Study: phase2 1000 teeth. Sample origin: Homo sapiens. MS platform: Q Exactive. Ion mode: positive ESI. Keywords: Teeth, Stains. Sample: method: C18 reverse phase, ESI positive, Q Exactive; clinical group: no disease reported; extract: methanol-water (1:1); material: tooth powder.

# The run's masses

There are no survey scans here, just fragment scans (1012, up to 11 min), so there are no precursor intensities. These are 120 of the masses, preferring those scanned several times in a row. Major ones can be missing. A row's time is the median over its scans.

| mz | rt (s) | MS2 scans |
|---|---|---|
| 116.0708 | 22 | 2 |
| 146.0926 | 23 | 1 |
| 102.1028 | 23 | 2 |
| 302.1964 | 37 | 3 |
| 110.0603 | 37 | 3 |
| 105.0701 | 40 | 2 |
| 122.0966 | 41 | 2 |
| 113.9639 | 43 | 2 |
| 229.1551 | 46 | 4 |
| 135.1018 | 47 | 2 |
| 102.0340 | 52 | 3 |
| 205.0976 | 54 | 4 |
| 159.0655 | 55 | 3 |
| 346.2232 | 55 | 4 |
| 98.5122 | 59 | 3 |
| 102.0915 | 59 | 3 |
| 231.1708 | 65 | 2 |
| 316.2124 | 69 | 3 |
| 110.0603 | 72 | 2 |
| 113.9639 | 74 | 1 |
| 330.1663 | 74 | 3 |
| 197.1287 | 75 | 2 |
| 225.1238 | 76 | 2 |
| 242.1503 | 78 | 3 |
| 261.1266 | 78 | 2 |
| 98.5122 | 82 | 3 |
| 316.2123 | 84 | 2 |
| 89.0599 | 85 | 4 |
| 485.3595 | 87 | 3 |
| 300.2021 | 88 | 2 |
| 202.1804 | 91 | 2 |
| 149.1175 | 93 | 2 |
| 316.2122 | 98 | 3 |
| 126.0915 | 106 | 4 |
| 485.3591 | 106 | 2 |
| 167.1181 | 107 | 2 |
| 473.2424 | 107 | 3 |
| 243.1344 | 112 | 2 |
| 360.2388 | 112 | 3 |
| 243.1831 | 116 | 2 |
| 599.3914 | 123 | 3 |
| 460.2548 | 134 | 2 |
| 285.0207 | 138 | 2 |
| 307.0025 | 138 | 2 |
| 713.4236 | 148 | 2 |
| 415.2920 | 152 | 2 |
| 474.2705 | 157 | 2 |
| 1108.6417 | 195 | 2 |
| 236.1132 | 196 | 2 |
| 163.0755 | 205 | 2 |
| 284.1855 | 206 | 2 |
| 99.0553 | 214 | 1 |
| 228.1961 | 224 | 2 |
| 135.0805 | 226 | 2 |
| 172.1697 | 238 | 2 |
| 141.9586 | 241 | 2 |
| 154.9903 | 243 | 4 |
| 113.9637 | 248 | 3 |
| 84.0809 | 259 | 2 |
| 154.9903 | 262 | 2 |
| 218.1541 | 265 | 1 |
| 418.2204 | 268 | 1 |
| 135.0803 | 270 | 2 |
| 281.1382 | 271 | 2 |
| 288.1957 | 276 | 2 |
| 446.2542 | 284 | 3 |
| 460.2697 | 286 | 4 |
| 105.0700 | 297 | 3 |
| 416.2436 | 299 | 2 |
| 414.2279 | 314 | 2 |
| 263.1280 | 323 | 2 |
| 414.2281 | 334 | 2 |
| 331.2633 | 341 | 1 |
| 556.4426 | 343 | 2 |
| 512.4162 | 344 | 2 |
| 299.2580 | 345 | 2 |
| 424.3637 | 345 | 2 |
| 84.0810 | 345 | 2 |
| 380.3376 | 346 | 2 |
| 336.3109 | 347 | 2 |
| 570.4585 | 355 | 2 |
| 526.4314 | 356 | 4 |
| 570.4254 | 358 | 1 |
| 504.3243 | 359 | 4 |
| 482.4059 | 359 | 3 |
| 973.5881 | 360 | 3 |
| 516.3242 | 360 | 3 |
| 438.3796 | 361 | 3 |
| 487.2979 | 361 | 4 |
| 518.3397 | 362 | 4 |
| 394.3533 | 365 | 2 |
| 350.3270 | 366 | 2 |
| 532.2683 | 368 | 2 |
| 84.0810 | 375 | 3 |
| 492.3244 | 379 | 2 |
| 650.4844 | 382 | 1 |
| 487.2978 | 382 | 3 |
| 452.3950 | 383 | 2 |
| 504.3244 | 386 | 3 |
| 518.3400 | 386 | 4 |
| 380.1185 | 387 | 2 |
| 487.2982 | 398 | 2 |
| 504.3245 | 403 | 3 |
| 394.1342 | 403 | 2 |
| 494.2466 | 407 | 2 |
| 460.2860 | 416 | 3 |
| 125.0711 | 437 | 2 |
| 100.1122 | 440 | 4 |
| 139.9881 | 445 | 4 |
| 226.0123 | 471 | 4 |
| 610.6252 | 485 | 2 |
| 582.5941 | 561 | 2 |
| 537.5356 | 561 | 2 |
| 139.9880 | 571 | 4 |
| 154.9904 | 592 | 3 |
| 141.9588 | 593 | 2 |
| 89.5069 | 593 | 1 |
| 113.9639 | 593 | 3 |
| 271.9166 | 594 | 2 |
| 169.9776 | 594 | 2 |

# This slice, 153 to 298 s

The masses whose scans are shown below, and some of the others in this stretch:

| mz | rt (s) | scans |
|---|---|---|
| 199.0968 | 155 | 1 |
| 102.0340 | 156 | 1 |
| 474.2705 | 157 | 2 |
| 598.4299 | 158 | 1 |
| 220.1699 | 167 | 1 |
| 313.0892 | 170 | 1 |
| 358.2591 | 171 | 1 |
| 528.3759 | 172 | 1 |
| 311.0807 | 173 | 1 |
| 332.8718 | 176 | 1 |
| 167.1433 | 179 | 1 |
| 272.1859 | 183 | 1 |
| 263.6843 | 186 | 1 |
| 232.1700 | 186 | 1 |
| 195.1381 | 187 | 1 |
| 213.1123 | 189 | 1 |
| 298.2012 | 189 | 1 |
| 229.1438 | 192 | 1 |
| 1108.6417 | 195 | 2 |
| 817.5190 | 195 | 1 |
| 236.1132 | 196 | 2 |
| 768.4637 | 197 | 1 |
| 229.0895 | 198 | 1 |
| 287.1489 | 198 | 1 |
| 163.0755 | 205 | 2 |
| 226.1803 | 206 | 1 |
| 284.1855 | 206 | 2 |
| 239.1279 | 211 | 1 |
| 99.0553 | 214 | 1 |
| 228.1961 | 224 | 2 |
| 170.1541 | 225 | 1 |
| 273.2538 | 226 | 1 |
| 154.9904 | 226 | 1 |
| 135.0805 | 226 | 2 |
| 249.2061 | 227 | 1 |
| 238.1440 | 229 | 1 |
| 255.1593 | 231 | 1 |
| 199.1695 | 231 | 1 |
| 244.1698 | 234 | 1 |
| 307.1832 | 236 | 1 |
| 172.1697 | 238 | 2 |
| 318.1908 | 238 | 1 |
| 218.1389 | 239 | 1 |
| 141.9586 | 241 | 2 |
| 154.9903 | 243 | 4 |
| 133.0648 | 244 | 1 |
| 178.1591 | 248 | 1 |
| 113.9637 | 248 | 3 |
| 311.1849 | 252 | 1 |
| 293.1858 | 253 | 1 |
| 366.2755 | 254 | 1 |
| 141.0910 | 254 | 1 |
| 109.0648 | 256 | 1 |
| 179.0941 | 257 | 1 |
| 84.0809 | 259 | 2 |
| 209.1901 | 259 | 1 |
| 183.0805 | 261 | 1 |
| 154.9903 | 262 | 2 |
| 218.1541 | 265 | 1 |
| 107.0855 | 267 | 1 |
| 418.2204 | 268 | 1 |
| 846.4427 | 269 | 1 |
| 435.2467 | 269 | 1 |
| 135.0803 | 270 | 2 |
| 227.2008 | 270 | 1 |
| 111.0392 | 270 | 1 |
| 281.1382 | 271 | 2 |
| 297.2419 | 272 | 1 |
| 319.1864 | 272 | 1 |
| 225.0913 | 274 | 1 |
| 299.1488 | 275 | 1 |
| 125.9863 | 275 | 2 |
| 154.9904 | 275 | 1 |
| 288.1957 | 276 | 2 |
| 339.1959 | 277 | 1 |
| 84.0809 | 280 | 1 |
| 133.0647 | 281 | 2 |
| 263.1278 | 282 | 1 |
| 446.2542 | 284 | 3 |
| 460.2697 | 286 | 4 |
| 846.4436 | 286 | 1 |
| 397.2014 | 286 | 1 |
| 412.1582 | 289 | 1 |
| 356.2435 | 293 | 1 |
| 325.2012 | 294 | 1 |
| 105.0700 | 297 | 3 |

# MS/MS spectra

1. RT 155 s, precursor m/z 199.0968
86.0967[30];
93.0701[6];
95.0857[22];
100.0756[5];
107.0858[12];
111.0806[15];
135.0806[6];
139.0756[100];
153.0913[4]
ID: Precursor loses C2H4O2 to 139.0756. Small ions: 107.0858 C8H11+, 95.0857 C7H11+, 93.0701 C7H9+. Formula: undetermined. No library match.

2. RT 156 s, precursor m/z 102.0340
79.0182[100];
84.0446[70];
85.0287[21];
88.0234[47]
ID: Formula: undetermined. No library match.

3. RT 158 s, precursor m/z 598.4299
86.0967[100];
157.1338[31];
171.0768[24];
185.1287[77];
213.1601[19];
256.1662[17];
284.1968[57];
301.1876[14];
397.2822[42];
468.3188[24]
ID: Best ion formula, uncertain: C29H56N7O6+. Confidence 0.82. Likely class: Carboxylic acids and derivatives.
Fragment ions:
- 86.0967 C5H12N+
- 157.1338 C8H17N2O+
- 171.0768 C7H11N2O3+
- 185.1287 C9H17N2O2+
- 213.1601 C11H21N2O2+
- 256.1662 C12H22N3O3+
- 284.1968 C14H26N3O3+
- 301.1876 C13H25N4O4+
- 397.2822 C20H37N4O4+
- 468.3188 C23H42N5O5+

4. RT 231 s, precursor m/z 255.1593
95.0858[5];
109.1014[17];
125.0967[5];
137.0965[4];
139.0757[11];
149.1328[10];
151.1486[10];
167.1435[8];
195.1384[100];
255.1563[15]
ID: Composition C14H23O4+; not identified further. Confidence 0.99.
Fragment ions:
- 95.0858 C7H11+
- 109.1014 C8H13+
- 125.0967 C8H13O+
- 137.0965 C9H13O+
- 139.0757 C8H11O2+
- 149.1328 C11H17+
- 151.1486 C11H19+
- 167.1435 C11H19O+
- 195.1384 C12H19O2+

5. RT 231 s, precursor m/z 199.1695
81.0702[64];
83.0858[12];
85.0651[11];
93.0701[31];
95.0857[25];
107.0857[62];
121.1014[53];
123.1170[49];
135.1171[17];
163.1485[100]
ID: C12H23O2+; most likely C12H22O2 as [M+H]+. No structure assigned. Confidence 0.83.
Fragment ions:
- 81.0702 C6H9+
- 83.0858 C6H11+
- 85.0651 C5H9O+
- 93.0701 C7H9+
- 95.0857 C7H11+
- 107.0857 C8H11+
- 121.1014 C9H13+
- 123.1170 C9H15+
- 135.1171 C10H15+
- 163.1485 C12H19+

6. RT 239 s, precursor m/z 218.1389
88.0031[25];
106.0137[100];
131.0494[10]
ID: Composition C10H20NO4+; not identified further. Confidence 0.99.
Fragment ions:
- 88.0031 C2H2NO3+
- 106.0137 C2H4NO4+

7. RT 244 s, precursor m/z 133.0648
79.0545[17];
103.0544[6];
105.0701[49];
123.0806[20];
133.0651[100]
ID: Composition C9H9O+; not identified further. Confidence 1.00.
Fragment ions:
- 79.0545 C6H7+
- 103.0544 C8H7+
- 105.0701 C8H9+
- 133.0651 C9H9O+ precursor

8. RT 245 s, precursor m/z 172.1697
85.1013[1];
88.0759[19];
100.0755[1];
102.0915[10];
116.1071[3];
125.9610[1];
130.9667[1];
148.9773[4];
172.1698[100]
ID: C10H22NO+; most likely C10H21NO as [M+H]+. No structure assigned. Confidence 0.99.
Structure candidates for C10H21NO [M+H]+, most likely first:
- 0.12 Decanamide, CCCCCCCCCC(N)=O
- 0.07 N,N-Dimethyloctanamide, CCCCCCCC(=O)N(C)C
- 0.81 something else
Fragment ions:
- 85.1013 C6H13+
- 88.0759 C4H10NO+
- 100.0755 C5H10NO+
- 102.0915 C5H12NO+
- 116.1071 C6H14NO+
- 172.1698 C10H22NO+ precursor

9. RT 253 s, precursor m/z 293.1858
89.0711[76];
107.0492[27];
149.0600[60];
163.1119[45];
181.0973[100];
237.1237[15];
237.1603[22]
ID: Composition C16H25N2O3+; not identified further. Confidence 0.96. Likely class: Benzene and substituted derivatives.
Fragment ions:
- 89.0711 C3H9N2O+
- 107.0492 C7H7O+
- 149.0600 C9H9O2+
- 163.1119 C11H15O+
- 181.0973 C9H13N2O2+
- 237.1237 C12H17N2O3+
- 237.1603 C13H21N2O2+

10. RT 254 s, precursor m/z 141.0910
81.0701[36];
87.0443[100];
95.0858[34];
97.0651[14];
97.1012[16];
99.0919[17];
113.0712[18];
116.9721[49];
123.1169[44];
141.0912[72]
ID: Composition C8H13O2+; not identified further. May be an in-source fragment. Confidence 0.99.
Fragment ions:
- 81.0701 C6H9+
- 87.0443 C4H7O2+
- 95.0858 C7H11+
- 97.0651 C6H9O+
- 97.1012 C7H13+
- 141.0912 C8H13O2+ precursor

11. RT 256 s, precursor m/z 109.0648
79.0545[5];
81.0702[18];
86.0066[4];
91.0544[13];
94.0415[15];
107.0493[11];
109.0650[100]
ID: Composition C7H9O+; not identified further. Confidence 1.00. Likely class: Phenols.
Fragment ions:
- 79.0545 C6H7+
- 81.0702 C6H9+
- 91.0544 C7H7+
- 94.0415 C6H6O+•
- 109.0650 C7H9O+ precursor

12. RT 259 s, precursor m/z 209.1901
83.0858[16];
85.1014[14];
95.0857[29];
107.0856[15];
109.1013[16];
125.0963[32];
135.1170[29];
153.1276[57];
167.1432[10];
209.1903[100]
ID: Composition C14H25O+; not identified further. Confidence 1.00.
Fragment ions:
- 83.0858 C6H11+
- 85.1014 C6H13+
- 95.0857 C7H11+
- 107.0856 C8H11+
- 109.1013 C8H13+
- 125.0963 C8H13O+
- 135.1170 C10H15+
- 153.1276 C10H17O+
- 167.1432 C11H19O+
- 209.1903 C14H25O+ precursor

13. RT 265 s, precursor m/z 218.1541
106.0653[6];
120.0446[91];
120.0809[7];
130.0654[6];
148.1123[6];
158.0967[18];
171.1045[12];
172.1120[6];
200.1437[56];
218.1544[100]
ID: C14H20NO+; most likely C14H19NO as [M+H]+. No structure assigned. Confidence 0.75.
Fragment ions:
- 106.0653 C7H8N+
- 120.0446 C7H6NO+
- 120.0809 C8H10N+
- 130.0654 C9H8N+
- 148.1123 C10H14N+
- 158.0967 C11H12N+
- 171.1045 C12H13N+•
- 172.1120 C12H14N+
- 200.1437 C14H18N+
- 218.1544 C14H20NO+ precursor

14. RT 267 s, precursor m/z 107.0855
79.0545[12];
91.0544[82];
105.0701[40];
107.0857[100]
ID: Composition C8H11+; not identified further. Confidence 1.00.
Structure candidates for C8H12O [M+H-H2O]+, most likely first:
- 0.07 2,5-dimethylcyclohexa-2,4-dien-1-ol, CC1=CC=C(C)C(O)C1
- 0.06 1,5-dimethylcyclohexa-2,4-dien-1-ol, CC1=CC=CC(C)(O)C1
- 0.05 1,4-dimethylcyclohexa-2,4-dien-1-ol, CC1=CCC(C)(O)C=C1
- 0.82 something else
Fragment ions:
- 79.0545 C6H7+
- 91.0544 C7H7+
- 107.0857 C8H11+ precursor

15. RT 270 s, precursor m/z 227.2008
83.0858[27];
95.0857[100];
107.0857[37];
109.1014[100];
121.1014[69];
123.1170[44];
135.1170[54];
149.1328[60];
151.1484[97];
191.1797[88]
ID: Composition C14H27O2+; not identified further. Confidence 1.00.
Fragment ions:
- 83.0858 C6H11+
- 95.0857 C7H11+
- 107.0857 C8H11+
- 109.1014 C8H13+
- 121.1014 C9H13+
- 123.1170 C9H15+
- 149.1328 C11H17+
- 151.1484 C11H19+
- 191.1797 C14H23+

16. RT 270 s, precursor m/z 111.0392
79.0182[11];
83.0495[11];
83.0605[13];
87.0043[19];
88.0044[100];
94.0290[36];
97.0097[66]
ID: Formula: undetermined. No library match.

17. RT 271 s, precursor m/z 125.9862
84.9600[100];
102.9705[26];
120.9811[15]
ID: Reads as calcium adduct ion (CaC3H4NO2+). Confidence 0.65.

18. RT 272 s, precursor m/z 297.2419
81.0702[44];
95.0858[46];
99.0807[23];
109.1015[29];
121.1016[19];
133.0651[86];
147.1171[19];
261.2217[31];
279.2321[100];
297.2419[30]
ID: Composition C18H33O3+; not identified further. Confidence 1.00.
Fragment ions:
- 81.0702 C6H9+
- 95.0858 C7H11+
- 99.0807 C6H11O+
- 109.1015 C8H13+
- 121.1016 C9H13+
- 133.0651 C9H9O+
- 147.1171 C11H15+
- 261.2217 C18H29O+
- 279.2321 C18H31O2+
- 297.2419 C18H33O3+ precursor

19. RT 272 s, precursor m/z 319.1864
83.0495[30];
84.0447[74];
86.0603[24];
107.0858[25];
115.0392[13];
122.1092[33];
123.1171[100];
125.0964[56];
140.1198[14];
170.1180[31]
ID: Level 4: C14H26N2O6 | [M+H]+.
Fragment ions:
- 83.0495 C5H7O+
- 84.0447 C4H6NO+
- 86.0603 C4H8NO+
- 107.0858 C8H11+
- 115.0392 C5H7O3+
- 123.1171 C9H15+
- 125.0964 C8H13O+
- 170.1180 C9H16NO2+

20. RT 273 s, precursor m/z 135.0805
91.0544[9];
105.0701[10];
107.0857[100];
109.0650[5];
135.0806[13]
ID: Composition C9H11O+; not identified further. Confidence 1.00. Likely class: Benzene and substituted derivatives.
Fragment ions:
- 91.0544 C7H7+
- 105.0701 C8H9+
- 107.0857 C8H11+
- 109.0650 C7H9O+
- 135.0806 C9H11O+ precursor

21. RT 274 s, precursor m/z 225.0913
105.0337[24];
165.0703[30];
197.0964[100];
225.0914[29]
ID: [M+H-H2O]+ of C15H14O3; best candidate, uncertain: methyl 2-hydroxy-2,2-diphenylacetate, COC(=O)C(O)(c1ccccc1)c1ccccc1. Confidence 0.69.
Structure candidates for C15H14O3 [M+H-H2O]+, most likely first:
- 0.69 methyl 2-hydroxy-2,2-diphenylacetate, COC(=O)C(O)(c1ccccc1)c1ccccc1
- 0.31 something else
Fragment ions:
- 105.0337 C7H5O+
- 165.0703 C13H9+
- 197.0964 C14H13O+
- 225.0914 C15H13O2+ precursor

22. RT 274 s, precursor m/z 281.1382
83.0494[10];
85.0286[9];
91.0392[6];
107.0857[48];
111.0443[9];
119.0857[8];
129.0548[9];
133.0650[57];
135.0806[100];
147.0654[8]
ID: Composition C15H21O5+; not identified further. Confidence 0.99.
Fragment ions:
- 83.0494 C5H7O+
- 85.0286 C4H5O2+
- 91.0392 C3H7O3+
- 107.0857 C8H11+
- 111.0443 C6H7O2+
- 119.0857 C9H11+
- 129.0548 C6H9O3+
- 133.0650 C9H9O+
- 135.0806 C9H11O+
- 147.0654 C6H11O4+

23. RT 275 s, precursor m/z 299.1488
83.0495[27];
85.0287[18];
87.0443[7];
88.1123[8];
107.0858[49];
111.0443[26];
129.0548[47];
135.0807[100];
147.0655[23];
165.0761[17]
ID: C15H23O6+; most likely C15H22O6 as [M+H]+. No structure assigned. Confidence 0.98.
Structure candidates for C15H22O6 [M+H]+, most likely first:
- 0.11 Cc1ccc(C2OCC(O)C(C(O)C(O)CO)O2)cc1C
- 0.08 Cc1ccc(C2OC(CO)C(O)C(C(O)CO)O2)cc1C
- 0.06 Cc1ccc(C2OCC(O)C(C(O)C(O)CO)O2)c(C)c1
- 0.75 something else
Fragment ions:
- 83.0495 C5H7O+
- 85.0287 C4H5O2+
- 87.0443 C4H7O2+
- 107.0858 C8H11+
- 111.0443 C6H7O2+
- 129.0548 C6H9O3+
- 135.0807 C9H11O+
- 147.0655 C6H11O4+
- 165.0761 C6H13O5+

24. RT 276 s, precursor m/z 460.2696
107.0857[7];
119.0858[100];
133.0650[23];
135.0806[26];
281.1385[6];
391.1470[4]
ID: [M+Na]+ of C25H35N5O2; best candidate, uncertain: N=C(N)c1ccc(OCCCC2CCN(CCCOc3ccc(C(=N)N)cc3)CC2)cc1. This scan alone may not settle the call. Confidence 0.59.
Structure candidates for C25H35N5O2 [M+Na]+, most likely first:
- 0.59 N=C(N)c1ccc(OCCCC2CCN(CCCOc3ccc(C(=N)N)cc3)CC2)cc1
- 0.41 something else
Fragment ions:
- 107.0857 C8H11+
- 119.0858 C9H11+
- 133.0650 C9H9O+
- 135.0806 C9H11O+
- 281.1385 C14H18N4NaO+

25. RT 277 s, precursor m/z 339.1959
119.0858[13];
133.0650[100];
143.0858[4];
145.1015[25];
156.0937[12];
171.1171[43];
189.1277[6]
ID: Composition C22H27O3+; not identified further. Confidence 1.00. Likely class: Benzene and substituted derivatives.
Fragment ions:
- 119.0858 C9H11+
- 133.0650 C9H9O+
- 143.0858 C11H11+
- 145.1015 C11H13+
- 156.0937 C12H12+•
- 171.1171 C13H15+
- 189.1277 C13H17O+

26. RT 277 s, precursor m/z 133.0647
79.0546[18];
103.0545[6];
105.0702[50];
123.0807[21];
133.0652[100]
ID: Composition C9H9O+; not identified further. Confidence 1.00.
Fragment ions:
- 79.0546 C6H7+
- 103.0545 C8H7+
- 105.0702 C8H9+
- 133.0652 C9H9O+ precursor

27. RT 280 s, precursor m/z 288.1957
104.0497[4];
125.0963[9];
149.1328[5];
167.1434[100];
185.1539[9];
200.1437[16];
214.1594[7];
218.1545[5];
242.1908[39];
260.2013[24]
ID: Composition C18H26NO2+; not identified further. Confidence 0.99.
Fragment ions:
- 104.0497 C7H6N+
- 125.0963 C8H13O+
- 149.1328 C11H17+
- 167.1434 C11H19O+
- 185.1539 C11H21O2+
- 200.1437 C14H18N+
- 214.1594 C15H20N+
- 218.1545 C14H20NO+
- 242.1908 C17H24N+
- 260.2013 C17H26NO+

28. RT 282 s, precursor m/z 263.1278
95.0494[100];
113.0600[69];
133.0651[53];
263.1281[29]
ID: Composition C15H19O4+; not identified further. Confidence 1.00.
Fragment ions:
- 95.0494 C6H7O+
- 113.0600 C6H9O2+
- 133.0651 C9H9O+
- 263.1281 C15H19O4+ precursor

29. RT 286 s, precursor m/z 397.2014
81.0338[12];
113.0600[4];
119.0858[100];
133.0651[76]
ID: Composition C24H29O5+; not identified further. This scan alone may not settle the call. Confidence 0.92.
Structure candidates for C24H30O6 [M+H-H2O]+, most likely first:
- 0.17 Dimethyldibenzylidene sorbitol, Cc1ccc(C2OC3COC(c4ccc(C)c(C)c4)OC3C(C(O)CO)O2)cc1C
- 0.06 Cc1ccc(C)c(C2OC3COC(c4cc(C)ccc4C)OC3C(C(O)CO)O2)c1
- 0.77 something else
Fragment ions:
- 81.0338 C5H5O+
- 113.0600 C6H9O2+
- 119.0858 C9H11+
- 133.0651 C9H9O+

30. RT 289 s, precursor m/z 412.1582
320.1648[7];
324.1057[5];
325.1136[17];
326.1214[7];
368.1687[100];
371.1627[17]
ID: Reads as iron adduct ion (FeC16H36O6S+). Confidence 0.70.

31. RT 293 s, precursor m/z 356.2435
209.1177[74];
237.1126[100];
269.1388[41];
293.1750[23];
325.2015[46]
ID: C19H34NO5+; most likely C19H30O5 as [M+NH4]+. No structure assigned. This scan alone may not settle the call. Confidence 0.71.
Fragment ions:
- 209.1177 C12H17O3+
- 269.1388 C14H21O5+
- 293.1750 C17H25O4+
- 325.2015 C18H29O5+

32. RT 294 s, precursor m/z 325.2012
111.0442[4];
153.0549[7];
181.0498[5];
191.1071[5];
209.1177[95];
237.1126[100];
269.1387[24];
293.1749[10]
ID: C18H29O5+; most likely C18H28O5 as [M+H]+. No structure assigned. Confidence 0.84.
Fragment ions:
- 111.0442 C6H7O2+
- 153.0549 C8H9O3+
- 181.0498 C9H9O4+
- 191.1071 C12H15O2+
- 209.1177 C12H17O3+
- 237.1126 C13H17O4+
- 269.1387 C14H21O5+
- 293.1749 C17H25O4+

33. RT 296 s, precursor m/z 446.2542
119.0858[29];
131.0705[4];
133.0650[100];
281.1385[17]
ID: C25H36NO6+; most likely C25H32O6 as [M+NH4]+. No structure assigned. Confidence 0.93.
Structure candidates for C25H32O6 [M+NH4]+, most likely first:
- 0.18 Cc1ccc(C2OC3COC(c4ccc(C(C)C)cc4)OC3C(C(O)CO)O2)cc1C
- 0.10 Cc1ccc(C2OCC3OC(c4ccc(C(C)C)cc4)OC(C(O)CO)C3O2)cc1C
- 0.05 Cc1ccc(C2OC(C(O)CO)C3OC(c4ccc(C)c(C)c4)OC(C)C3O2)cc1C
- 0.67 something else
Fragment ions:
- 119.0858 C9H11+
- 131.0705 C6H11O3+
- 133.0650 C9H9O+
- 281.1385 C15H21O5+

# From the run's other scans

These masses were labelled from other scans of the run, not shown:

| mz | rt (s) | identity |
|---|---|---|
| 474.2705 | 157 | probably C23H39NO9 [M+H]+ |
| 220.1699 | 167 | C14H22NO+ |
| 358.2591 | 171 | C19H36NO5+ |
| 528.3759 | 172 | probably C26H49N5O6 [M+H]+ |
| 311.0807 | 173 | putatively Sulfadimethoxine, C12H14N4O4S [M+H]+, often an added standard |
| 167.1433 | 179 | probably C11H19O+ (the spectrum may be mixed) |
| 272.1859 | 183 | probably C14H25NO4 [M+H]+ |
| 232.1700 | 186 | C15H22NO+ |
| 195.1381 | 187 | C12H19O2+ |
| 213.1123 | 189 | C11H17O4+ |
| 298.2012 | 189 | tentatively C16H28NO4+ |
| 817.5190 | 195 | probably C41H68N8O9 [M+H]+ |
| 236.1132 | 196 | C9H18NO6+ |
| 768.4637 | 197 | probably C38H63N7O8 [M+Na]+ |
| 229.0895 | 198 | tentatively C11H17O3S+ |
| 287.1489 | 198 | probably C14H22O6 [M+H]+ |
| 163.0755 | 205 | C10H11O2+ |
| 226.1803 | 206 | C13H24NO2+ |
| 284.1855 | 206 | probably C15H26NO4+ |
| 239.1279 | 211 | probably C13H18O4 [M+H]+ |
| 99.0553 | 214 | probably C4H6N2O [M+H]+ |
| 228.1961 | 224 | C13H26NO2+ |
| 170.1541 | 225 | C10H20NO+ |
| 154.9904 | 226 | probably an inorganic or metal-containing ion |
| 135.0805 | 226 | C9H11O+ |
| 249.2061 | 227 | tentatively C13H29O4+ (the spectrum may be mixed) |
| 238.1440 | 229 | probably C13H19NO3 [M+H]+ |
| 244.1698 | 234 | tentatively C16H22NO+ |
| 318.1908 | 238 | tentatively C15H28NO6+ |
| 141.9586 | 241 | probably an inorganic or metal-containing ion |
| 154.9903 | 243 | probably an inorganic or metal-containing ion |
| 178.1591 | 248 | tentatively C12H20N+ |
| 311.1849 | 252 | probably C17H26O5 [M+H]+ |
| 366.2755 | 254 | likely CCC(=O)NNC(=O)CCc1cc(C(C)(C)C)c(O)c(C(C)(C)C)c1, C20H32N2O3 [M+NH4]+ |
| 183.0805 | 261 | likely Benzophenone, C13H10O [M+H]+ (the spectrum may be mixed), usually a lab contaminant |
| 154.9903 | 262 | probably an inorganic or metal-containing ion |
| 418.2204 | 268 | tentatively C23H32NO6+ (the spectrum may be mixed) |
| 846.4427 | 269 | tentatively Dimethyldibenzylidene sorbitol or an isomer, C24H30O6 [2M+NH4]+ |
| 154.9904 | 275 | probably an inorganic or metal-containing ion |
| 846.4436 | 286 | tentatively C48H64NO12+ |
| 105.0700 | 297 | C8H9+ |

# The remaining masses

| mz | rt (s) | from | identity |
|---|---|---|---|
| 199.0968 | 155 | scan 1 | unknown |
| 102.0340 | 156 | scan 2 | unknown |
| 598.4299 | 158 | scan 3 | tentatively C29H56N7O6+ |
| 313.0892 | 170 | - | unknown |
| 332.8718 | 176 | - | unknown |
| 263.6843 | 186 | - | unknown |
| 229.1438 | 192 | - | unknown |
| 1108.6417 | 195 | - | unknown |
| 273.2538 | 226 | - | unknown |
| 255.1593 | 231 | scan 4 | C14H23O4+ |
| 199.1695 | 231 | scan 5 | probably C12H22O2 [M+H]+ |
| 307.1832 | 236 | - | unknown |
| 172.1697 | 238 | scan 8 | probably C10H21NO [M+H]+ |
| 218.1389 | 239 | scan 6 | C10H20NO4+ |
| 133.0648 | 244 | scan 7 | C9H9O+ |
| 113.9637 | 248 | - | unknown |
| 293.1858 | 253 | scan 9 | C16H25N2O3+ |
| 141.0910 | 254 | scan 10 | C8H13O2+ |
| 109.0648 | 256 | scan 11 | C7H9O+ |
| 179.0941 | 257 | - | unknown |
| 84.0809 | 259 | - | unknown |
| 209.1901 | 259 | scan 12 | C14H25O+ |
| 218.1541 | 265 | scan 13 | probably C14H19NO [M+H]+ |
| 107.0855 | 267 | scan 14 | C8H11+ |
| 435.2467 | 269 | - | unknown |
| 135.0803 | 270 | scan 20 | C9H11O+ |
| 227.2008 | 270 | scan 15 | C14H27O2+ |
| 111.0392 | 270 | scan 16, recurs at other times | unknown (perhaps background, or a peak's tail) |
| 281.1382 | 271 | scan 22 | C15H21O5+ |
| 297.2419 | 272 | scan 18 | C18H33O3+ |
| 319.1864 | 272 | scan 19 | probably C14H26N2O6 [M+H]+ |
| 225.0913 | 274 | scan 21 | tentatively methyl 2-hydroxy-2,2-diphenylacetate, C15H14O3 [M+H-H2O]+ |
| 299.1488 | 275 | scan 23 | probably C15H22O6 [M+H]+ |
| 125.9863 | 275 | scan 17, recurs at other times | probably a calcium adduct ion (perhaps background, or a peak's tail) |
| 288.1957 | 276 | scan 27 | C18H26NO2+ |
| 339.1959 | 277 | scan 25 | C22H27O3+ |
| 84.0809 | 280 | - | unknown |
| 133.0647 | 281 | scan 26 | C9H9O+ |
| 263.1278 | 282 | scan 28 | C15H19O4+ |
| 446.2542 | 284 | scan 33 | probably C25H32O6 [M+NH4]+ |
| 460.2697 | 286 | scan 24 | tentatively N=C(N)c1ccc(OCCCC2CCN(CCCOc3ccc(C(=N)N)cc3)CC2)cc1, C25H35N5O2 [M+Na]+ |
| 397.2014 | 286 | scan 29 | probably C24H29O5+ |
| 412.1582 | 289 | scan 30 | probably an iron adduct ion |
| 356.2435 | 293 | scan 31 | probably C19H30O5 [M+NH4]+ |
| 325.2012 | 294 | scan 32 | probably C18H28O5 [M+H]+ |